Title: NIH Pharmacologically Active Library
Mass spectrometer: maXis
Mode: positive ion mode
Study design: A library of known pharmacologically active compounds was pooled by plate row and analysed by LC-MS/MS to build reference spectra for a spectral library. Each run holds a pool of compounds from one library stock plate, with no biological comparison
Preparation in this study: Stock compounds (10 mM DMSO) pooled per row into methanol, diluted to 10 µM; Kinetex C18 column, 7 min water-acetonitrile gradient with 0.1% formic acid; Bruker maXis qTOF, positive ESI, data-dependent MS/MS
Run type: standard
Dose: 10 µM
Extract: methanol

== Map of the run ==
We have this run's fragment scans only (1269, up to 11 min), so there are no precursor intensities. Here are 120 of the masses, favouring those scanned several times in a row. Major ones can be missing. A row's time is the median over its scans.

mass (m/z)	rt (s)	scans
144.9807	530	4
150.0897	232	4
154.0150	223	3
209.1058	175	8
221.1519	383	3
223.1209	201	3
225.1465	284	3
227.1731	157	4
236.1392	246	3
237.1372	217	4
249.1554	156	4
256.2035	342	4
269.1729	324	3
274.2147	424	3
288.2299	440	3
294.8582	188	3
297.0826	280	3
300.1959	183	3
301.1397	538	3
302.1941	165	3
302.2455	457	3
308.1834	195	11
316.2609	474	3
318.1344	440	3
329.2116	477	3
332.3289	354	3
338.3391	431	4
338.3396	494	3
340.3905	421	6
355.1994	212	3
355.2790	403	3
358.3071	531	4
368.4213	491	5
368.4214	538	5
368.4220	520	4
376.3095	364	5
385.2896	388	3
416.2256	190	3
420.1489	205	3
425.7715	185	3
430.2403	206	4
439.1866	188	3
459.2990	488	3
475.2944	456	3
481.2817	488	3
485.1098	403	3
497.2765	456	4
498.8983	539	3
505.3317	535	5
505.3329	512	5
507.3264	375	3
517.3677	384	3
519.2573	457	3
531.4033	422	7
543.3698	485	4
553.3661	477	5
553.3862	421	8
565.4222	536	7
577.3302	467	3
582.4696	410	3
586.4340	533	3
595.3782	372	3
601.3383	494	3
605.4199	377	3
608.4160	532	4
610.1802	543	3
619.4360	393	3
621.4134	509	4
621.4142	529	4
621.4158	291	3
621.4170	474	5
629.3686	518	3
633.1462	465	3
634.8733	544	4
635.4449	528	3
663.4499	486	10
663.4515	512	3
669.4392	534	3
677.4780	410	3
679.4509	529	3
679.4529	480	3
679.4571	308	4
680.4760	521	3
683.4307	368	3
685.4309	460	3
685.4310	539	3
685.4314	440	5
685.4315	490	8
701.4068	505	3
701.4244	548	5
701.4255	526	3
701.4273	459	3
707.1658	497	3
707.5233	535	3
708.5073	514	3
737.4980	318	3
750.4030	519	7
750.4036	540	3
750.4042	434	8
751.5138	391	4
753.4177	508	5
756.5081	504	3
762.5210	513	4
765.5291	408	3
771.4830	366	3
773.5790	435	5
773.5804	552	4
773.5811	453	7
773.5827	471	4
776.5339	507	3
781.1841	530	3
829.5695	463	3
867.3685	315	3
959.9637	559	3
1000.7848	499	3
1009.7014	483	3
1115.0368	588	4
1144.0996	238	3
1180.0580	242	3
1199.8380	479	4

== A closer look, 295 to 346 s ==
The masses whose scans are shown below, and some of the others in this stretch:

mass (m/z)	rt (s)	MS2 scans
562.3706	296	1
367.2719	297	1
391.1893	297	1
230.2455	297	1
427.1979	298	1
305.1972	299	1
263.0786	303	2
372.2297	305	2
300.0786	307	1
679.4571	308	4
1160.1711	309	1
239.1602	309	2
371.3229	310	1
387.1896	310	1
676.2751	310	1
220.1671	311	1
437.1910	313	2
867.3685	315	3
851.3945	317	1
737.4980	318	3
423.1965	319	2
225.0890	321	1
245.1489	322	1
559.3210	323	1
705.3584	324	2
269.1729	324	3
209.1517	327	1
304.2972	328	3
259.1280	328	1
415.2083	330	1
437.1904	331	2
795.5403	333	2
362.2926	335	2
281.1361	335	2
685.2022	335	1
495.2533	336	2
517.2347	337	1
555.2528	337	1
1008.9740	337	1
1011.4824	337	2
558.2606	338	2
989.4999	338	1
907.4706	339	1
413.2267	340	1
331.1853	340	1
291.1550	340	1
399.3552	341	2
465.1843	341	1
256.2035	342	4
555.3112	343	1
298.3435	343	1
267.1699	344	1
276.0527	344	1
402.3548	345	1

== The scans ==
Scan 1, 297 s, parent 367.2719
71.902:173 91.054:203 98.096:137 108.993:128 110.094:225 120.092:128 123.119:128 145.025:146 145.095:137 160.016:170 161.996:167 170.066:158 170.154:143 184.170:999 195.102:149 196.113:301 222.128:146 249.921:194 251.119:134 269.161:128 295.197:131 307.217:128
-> Tentatively bepridil, CC(C)COCC(CN(Cc1ccccc1)c1ccccc1)N1CCCC1 (C24H34N2O, [M+H]+). Some main peaks are unassigned, so the spectrum may be mixed.

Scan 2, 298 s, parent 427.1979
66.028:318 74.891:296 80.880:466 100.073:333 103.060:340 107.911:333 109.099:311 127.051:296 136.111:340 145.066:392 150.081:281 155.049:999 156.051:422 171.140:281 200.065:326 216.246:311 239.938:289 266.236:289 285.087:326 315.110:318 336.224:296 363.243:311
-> Tentatively WIN 55,212-2, Cc1c(C(=O)c2cccc3ccccc23)c2cccc3c2n1C(CN1CCOCC1)CO3 (C27H26N2O3, [M+H]+). Some main peaks are unassigned, so the spectrum may be mixed.

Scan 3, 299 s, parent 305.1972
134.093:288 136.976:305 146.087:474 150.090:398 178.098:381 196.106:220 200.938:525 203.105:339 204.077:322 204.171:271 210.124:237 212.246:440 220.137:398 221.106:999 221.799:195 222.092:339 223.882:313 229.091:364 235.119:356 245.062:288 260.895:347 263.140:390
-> Ion formula probably C16H25N4O2+. Some main peaks are unassigned, so the spectrum may be mixed.

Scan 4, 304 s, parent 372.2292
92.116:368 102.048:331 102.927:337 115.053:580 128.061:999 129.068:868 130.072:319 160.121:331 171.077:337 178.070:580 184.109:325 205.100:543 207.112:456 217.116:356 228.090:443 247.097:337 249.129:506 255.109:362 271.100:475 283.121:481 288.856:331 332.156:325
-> Ion formula probably C26H30NO+. A better scan would help confirm this. Some main peaks are unassigned, so the spectrum may be mixed.

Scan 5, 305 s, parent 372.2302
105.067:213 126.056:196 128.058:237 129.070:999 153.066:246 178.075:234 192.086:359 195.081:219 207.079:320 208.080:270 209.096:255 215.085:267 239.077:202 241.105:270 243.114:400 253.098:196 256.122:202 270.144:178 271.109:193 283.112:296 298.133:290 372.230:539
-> Tentatively tamoxifen, CCC(=C(c1ccccc1)c1ccc(OCCN(C)C)cc1)c1ccccc1 (C26H29NO, [M+H]+).

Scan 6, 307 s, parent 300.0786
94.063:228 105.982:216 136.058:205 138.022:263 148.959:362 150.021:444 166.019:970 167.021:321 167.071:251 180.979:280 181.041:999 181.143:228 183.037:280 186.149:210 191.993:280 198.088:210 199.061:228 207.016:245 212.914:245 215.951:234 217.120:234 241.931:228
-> Tentatively Frentizole, COc1ccc2nc(NC(=O)Nc3ccccc3)sc2c1 (C15H13N3O2S, [M+H]+). Some main peaks are unassigned, so the spectrum may be mixed.

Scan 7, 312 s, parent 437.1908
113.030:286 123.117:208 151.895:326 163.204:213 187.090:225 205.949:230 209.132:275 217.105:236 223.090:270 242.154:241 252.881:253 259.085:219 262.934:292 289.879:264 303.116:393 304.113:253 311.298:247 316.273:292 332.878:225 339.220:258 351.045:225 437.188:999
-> Ion formula probably C24H30NaO6+. Another ion of the same compound would help confirm this. Some main peaks are unassigned, so the spectrum may be mixed.

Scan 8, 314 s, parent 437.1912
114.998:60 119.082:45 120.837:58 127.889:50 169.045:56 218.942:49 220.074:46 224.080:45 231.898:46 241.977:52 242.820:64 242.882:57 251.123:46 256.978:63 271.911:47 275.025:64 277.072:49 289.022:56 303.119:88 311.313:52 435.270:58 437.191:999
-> Ion formula probably C24H30NaO6+. Another ion of the same compound would help confirm this.

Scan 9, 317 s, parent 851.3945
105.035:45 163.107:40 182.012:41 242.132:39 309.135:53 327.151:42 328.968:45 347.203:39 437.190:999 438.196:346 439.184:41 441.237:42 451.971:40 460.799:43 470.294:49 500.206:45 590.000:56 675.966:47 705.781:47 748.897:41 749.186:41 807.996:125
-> Ion formula probably C48H60NaO12+. A better scan would help confirm this. Confidence 0.77.
Assigned peaks: 309.135 = C16H21O6+

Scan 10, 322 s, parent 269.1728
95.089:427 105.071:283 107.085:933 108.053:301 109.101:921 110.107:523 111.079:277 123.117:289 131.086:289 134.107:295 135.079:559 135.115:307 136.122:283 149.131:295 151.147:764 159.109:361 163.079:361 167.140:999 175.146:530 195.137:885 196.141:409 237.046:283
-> Ion formula probably C15H25O4+. A better scan would help confirm this. Confidence 0.69.
Assigned peaks: 195.137 = C12H19O2+ (C3H6O2 lost) | 175.146 = C13H19+ (C2H6O4 lost) | 151.147 = C11H19+ (C4H6O4 lost) | 149.131 = C11H17+ (C4H8O4 lost) | 135.115 = C10H15+ (C5H10O4 lost) | 135.079 = C9H11O+ (C6H14O3 lost) | 131.086 = C10H11+ | 123.117 = C9H15+ (C6H10O4 lost) | 111.079 = C7H11O+ (C8H14O3 lost) | 109.101 = C8H13+ (C7H12O4 lost) | 107.085 = C8H11+ (C7H14O4 lost) | 105.071 = C8H9+ (C7H16O4 lost)

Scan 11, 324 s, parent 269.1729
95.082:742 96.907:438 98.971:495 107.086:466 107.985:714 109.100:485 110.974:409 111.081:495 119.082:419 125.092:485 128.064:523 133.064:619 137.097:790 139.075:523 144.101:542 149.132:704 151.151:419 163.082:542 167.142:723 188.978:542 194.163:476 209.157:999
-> Ion formula probably C15H25O4+. A better scan would help confirm this. Some main peaks are unassigned, so the spectrum may be mixed.

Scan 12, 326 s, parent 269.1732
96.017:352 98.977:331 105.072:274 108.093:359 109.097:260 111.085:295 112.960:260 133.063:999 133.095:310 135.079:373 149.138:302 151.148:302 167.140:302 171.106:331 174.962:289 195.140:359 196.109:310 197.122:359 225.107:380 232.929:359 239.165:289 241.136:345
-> Ion formula probably C15H25O4+. A better scan would help confirm this. Some main peaks are unassigned, so the spectrum may be mixed.

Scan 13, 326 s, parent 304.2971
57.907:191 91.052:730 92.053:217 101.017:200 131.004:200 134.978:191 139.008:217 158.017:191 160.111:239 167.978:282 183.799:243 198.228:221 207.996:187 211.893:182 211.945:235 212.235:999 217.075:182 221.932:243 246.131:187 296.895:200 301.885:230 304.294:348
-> [M]+ of C21H38N; a weak lead is Benzododecinium, CCCCCCCCCCCC[N+](C)(C)Cc1ccccc1 or something close to it. Some main peaks are unassigned, so the spectrum may be mixed.

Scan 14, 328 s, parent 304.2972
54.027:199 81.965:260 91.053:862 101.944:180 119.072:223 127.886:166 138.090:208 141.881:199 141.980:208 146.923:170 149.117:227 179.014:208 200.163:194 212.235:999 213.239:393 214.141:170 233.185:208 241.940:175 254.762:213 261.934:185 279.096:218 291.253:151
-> [M]+ of C21H38N; a weak lead is Benzododecinium, CCCCCCCCCCCC[N+](C)(C)Cc1ccccc1 or something close to it. Some main peaks are unassigned, so the spectrum may be mixed.

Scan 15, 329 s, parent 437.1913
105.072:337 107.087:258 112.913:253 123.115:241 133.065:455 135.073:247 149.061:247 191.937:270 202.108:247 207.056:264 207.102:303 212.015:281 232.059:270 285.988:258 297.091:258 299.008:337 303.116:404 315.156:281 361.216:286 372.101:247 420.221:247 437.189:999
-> Ion formula probably C24H30NaO6+. Another ion of the same compound would help confirm this. Some main peaks are unassigned, so the spectrum may be mixed.

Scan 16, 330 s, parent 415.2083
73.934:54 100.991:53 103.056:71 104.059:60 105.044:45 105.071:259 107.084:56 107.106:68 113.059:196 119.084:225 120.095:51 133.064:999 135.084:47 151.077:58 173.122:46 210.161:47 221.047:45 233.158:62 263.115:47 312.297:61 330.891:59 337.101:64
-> Ion C22H32NaO6+, likely [M+Na]+ of C22H32O6; structure open. A better scan would help confirm this. Confidence 0.73.
Chance of each structure for C22H32O6 [M+Na]+: CC(=O)OCC(=CC(=O)O)CCC1C(C=O)=CC(O)C2C(C)(C)CCCC12C, p=0.24 | not listed, p=0.76
Assigned peaks: 113.059 = C6H9O2+ | 105.071 = C8H9+

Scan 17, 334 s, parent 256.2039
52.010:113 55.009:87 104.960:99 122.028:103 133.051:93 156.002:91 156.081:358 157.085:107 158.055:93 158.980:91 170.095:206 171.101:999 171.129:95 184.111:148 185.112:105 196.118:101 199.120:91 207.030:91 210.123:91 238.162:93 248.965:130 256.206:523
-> Ion formula probably C18H26N+. A better scan would help confirm this. Some main peaks are unassigned, so the spectrum may be mixed.

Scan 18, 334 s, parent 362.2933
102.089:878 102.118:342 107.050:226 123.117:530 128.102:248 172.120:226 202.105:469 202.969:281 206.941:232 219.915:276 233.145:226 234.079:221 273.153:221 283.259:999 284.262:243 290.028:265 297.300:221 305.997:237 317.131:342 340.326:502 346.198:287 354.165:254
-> Ion formula probably C19H40NO5+. A better scan would help confirm this. Some main peaks are unassigned, so the spectrum may be mixed.

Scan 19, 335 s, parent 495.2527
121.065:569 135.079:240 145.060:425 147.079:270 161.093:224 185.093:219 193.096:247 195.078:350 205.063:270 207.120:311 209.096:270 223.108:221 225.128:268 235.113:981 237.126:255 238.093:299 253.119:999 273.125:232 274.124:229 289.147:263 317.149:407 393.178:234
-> Tentatively Flumethasone pivalate, CC1CC2C3CC(F)C4=CC(=O)C=CC4(C)C3(F)C(O)CC2(C)C1(O)C(=O)COC(=O)C(C)(C)C (C27H36F2O6, [M+H]+). Confidence 0.57. Class: Steroids and steroid derivatives.
Chance of each structure for C27H36F2O6 [M+H]+: Flumethasone pivalate, CC1CC2C3CC(F)C4=CC(=O)C=CC4(C)C3(F)C(O)CC2(C)C1(O)C(=O)COC(=O)C(C)(C)C, p=0.57 | CC(C)OCC(=O)C12OC(C)(C)OC1CC1C3CC(F)C4=CC(=O)C=CC4(C)C3(F)C(O)CC12C, p=0.07 | CCCCC(=O)OC1(C(=O)CO)C(C)CC2C3CC(F)C4=CC(=O)C=CC4(C)C3(F)C(O)CC21C, p=0.07 | not listed, p=0.29
Assigned peaks: 273.125 = C17H18FO2+ | 253.119 = C17H17O2+ | 195.078 = C14H11O+

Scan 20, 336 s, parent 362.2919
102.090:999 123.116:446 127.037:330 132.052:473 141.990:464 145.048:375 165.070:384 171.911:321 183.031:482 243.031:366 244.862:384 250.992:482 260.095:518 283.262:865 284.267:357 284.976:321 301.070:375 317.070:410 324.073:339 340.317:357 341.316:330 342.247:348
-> Ion formula probably C19H40NO5+. A better scan would help confirm this. Some main peaks are unassigned, so the spectrum may be mixed.

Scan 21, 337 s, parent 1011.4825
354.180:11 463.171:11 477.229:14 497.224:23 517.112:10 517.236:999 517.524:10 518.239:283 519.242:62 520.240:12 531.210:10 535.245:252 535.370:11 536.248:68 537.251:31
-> Appears at about the same time as scan 19, and together they fit one molecule, C27H36F2O6, as [M+H]+ there and [2M+Na]+ here. Without that clue: Ion formula probably C54H68N8NaO10+. Confidence 0.77.

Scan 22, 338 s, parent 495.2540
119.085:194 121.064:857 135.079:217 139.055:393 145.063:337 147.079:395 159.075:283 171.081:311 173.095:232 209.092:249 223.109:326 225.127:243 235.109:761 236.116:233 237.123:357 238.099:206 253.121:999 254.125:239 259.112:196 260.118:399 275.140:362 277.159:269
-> Tentatively Flumethasone pivalate, CC1CC2C3CC(F)C4=CC(=O)C=CC4(C)C3(F)C(O)CC2(C)C1(O)C(=O)COC(=O)C(C)(C)C (C27H36F2O6, [M+H]+). Confidence 0.57. Class: Steroids and steroid derivatives.
Chance of each structure for C27H36F2O6 [M+H]+: Flumethasone pivalate, CC1CC2C3CC(F)C4=CC(=O)C=CC4(C)C3(F)C(O)CC2(C)C1(O)C(=O)COC(=O)C(C)(C)C, p=0.57 | CCCCC(=O)OC1(C(=O)CO)C(C)CC2C3CC(F)C4=CC(=O)C=CC4(C)C3(F)C(O)CC21C, p=0.10 | CCOC1(CC)OCC(=O)C2(O1)C(C)CC1C3CC(F)C4=CC(=O)C=CC4(C)C3(F)C(O)CC12C, p=0.06 | CC(C)OCC(=O)C12OC(C)(C)OC1CC1C3CC(F)C4=CC(=O)C=CC4(C)C3(F)C(O)CC12C, p=0.06 | CC1CC2C3CC(F)C4=CC(=O)C=CC4(C)C3(F)C(O)CC2(C)C1(OC(=O)C(C)(C)C)C(=O)CO, p=0.05 | not listed, p=0.16
Assigned peaks: 235.109 = C17H15O+ | 223.109 = C16H15O+ | 145.063 = C10H9O+ | 135.079 = C9H11O+ | 121.064 = C8H9O+

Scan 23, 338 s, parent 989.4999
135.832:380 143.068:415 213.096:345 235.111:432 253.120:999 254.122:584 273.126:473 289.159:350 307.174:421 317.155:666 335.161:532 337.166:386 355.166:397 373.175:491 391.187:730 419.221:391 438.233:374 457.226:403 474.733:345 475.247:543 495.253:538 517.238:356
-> Appears at about the same time as scan 19, and the two masses fit one molecule, C27H36F2O6, as [M+H]+ there and [2M+H]+ here. [2M+H]+ of C27H36F2O6; a weak lead is Flumethasone pivalate, CC1CC2C3CC(F)C4=CC(=O)C=CC4(C)C3(F)C(O)CC2(C)C1(O)C(=O)COC(=O)C(C)(C)C or something close to it. Another ion of the same compound would help confirm this. Confidence 0.64.
Assigned peaks: 213.096 = C7H17O7+

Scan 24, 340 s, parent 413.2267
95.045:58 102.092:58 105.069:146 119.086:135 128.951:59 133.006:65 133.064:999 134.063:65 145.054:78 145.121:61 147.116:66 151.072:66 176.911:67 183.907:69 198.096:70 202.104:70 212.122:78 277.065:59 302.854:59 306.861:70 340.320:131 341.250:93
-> [M+Na]+ of C23H34O5; a weak lead is Mevastatin, CCC(C)C(=O)OC1CCC=C2C=CC(C)C(CCC3CC(O)CC(=O)O3)C21 or something close to it. A better scan would help confirm this. Confidence 0.54.
Chance of each structure for C23H34O5 [M+Na]+: Mevastatin, CCC(C)C(=O)OC1CCC=C2C=CC(C)C(CCC3CC(O)CC(=O)O3)C21, p=0.40 | CCC(C)C(=O)OC1CC(C)C=C2C=CCC(CCC3CC(O)CC(=O)O3)C21, p=0.09 | CCC(C)C(=O)OC1CC(C)C=C2C=CC(C)C(CC3CC(O)CC(=O)O3)C21, p=0.04 | not listed, p=0.47
Assigned peaks: 151.072 = C7H12NaO2+ | 145.121 = C8H17O2+ | 133.064 = C9H9O+ | 119.086 = C9H11+ | 105.069 = C8H9+ | 95.045 = C4H8NaO+

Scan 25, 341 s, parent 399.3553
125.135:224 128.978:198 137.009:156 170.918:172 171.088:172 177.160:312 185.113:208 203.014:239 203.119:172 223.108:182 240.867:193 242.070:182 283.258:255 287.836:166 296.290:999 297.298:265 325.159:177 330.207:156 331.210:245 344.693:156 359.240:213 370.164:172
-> Ion formula probably C23H47N2O3+. Some main peaks are unassigned, so the spectrum may be mixed.

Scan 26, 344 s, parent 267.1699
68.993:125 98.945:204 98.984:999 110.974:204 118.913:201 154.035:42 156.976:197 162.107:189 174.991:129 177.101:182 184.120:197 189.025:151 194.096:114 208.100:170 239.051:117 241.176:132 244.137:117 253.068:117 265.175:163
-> Ion formula probably C12H28O4P+. A better scan would help confirm this. Some main peaks are unassigned, so the spectrum may be mixed.

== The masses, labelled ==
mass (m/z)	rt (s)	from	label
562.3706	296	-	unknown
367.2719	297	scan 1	tentatively bepridil, C24H34N2O [M+H]+ (the spectrum may be mixed)
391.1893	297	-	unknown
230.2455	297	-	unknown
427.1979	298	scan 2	tentatively WIN 55,212-2, C27H26N2O3 [M+H]+ (the spectrum may be mixed)
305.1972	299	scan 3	tentatively C16H25N4O2+ (the spectrum may be mixed)
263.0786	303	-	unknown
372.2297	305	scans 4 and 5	tentatively tamoxifen, C26H29NO [M+H]+
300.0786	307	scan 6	tentatively Frentizole, C15H13N3O2S [M+H]+ (the spectrum may be mixed)
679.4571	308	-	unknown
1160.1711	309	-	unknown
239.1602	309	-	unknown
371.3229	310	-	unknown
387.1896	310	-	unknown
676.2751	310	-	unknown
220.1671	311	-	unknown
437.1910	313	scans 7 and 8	tentatively C24H30NaO6+ (the spectrum may be mixed)
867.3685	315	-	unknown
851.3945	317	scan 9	tentatively C48H60NaO12+
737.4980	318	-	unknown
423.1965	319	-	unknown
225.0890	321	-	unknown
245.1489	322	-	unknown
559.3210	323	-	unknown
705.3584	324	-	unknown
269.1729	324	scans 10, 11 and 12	tentatively C15H25O4+
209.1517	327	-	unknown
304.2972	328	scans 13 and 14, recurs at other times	tentatively Benzododecinium or an isomer, C21H38N [M]+ (the spectrum may be mixed), usually a lab contaminant (perhaps background, or a peak's tail)
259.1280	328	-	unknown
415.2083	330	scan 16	probably C22H32O6 [M+Na]+
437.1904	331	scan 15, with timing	tentatively C24H30NaO6+ (the spectrum may be mixed), though it may just be [M+2Na-H]+ of the molecule that gives 415.2083 (C22H32O6)
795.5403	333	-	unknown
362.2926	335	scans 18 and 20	tentatively C19H40NO5+ (the spectrum may be mixed)
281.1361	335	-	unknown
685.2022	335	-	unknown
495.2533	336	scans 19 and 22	tentatively Flumethasone pivalate, C27H36F2O6 [M+H]+
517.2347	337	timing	probably [M+Na]+ of the molecule that gives 495.2533 (tentatively Flumethasone pivalate)
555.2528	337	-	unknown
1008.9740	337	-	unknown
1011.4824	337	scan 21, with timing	tentatively C54H68N8NaO10+, though it may just be [2M+Na]+ of the molecule that gives 495.2533 (tentatively Flumethasone pivalate)
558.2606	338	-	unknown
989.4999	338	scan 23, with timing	probably [2M+H]+ of the molecule that gives 495.2533 (tentatively Flumethasone pivalate)
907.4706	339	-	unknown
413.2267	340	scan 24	tentatively Mevastatin or an isomer, C23H34O5 [M+Na]+
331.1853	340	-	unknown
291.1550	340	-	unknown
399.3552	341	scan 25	tentatively C23H47N2O3+ (the spectrum may be mixed)
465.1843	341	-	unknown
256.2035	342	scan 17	tentatively C18H26N+ (the spectrum may be mixed)
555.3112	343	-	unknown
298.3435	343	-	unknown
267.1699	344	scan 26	tentatively C12H28O4P+ (the spectrum may be mixed)
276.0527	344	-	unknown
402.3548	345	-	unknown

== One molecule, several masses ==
- At 336 s, 3 masses probably come from one molecule, tentatively Flumethasone pivalate (C27H36F2O6): 495.2533 [M+H]+, 517.2347 [M+Na]+ and 989.4999 [2M+H]+.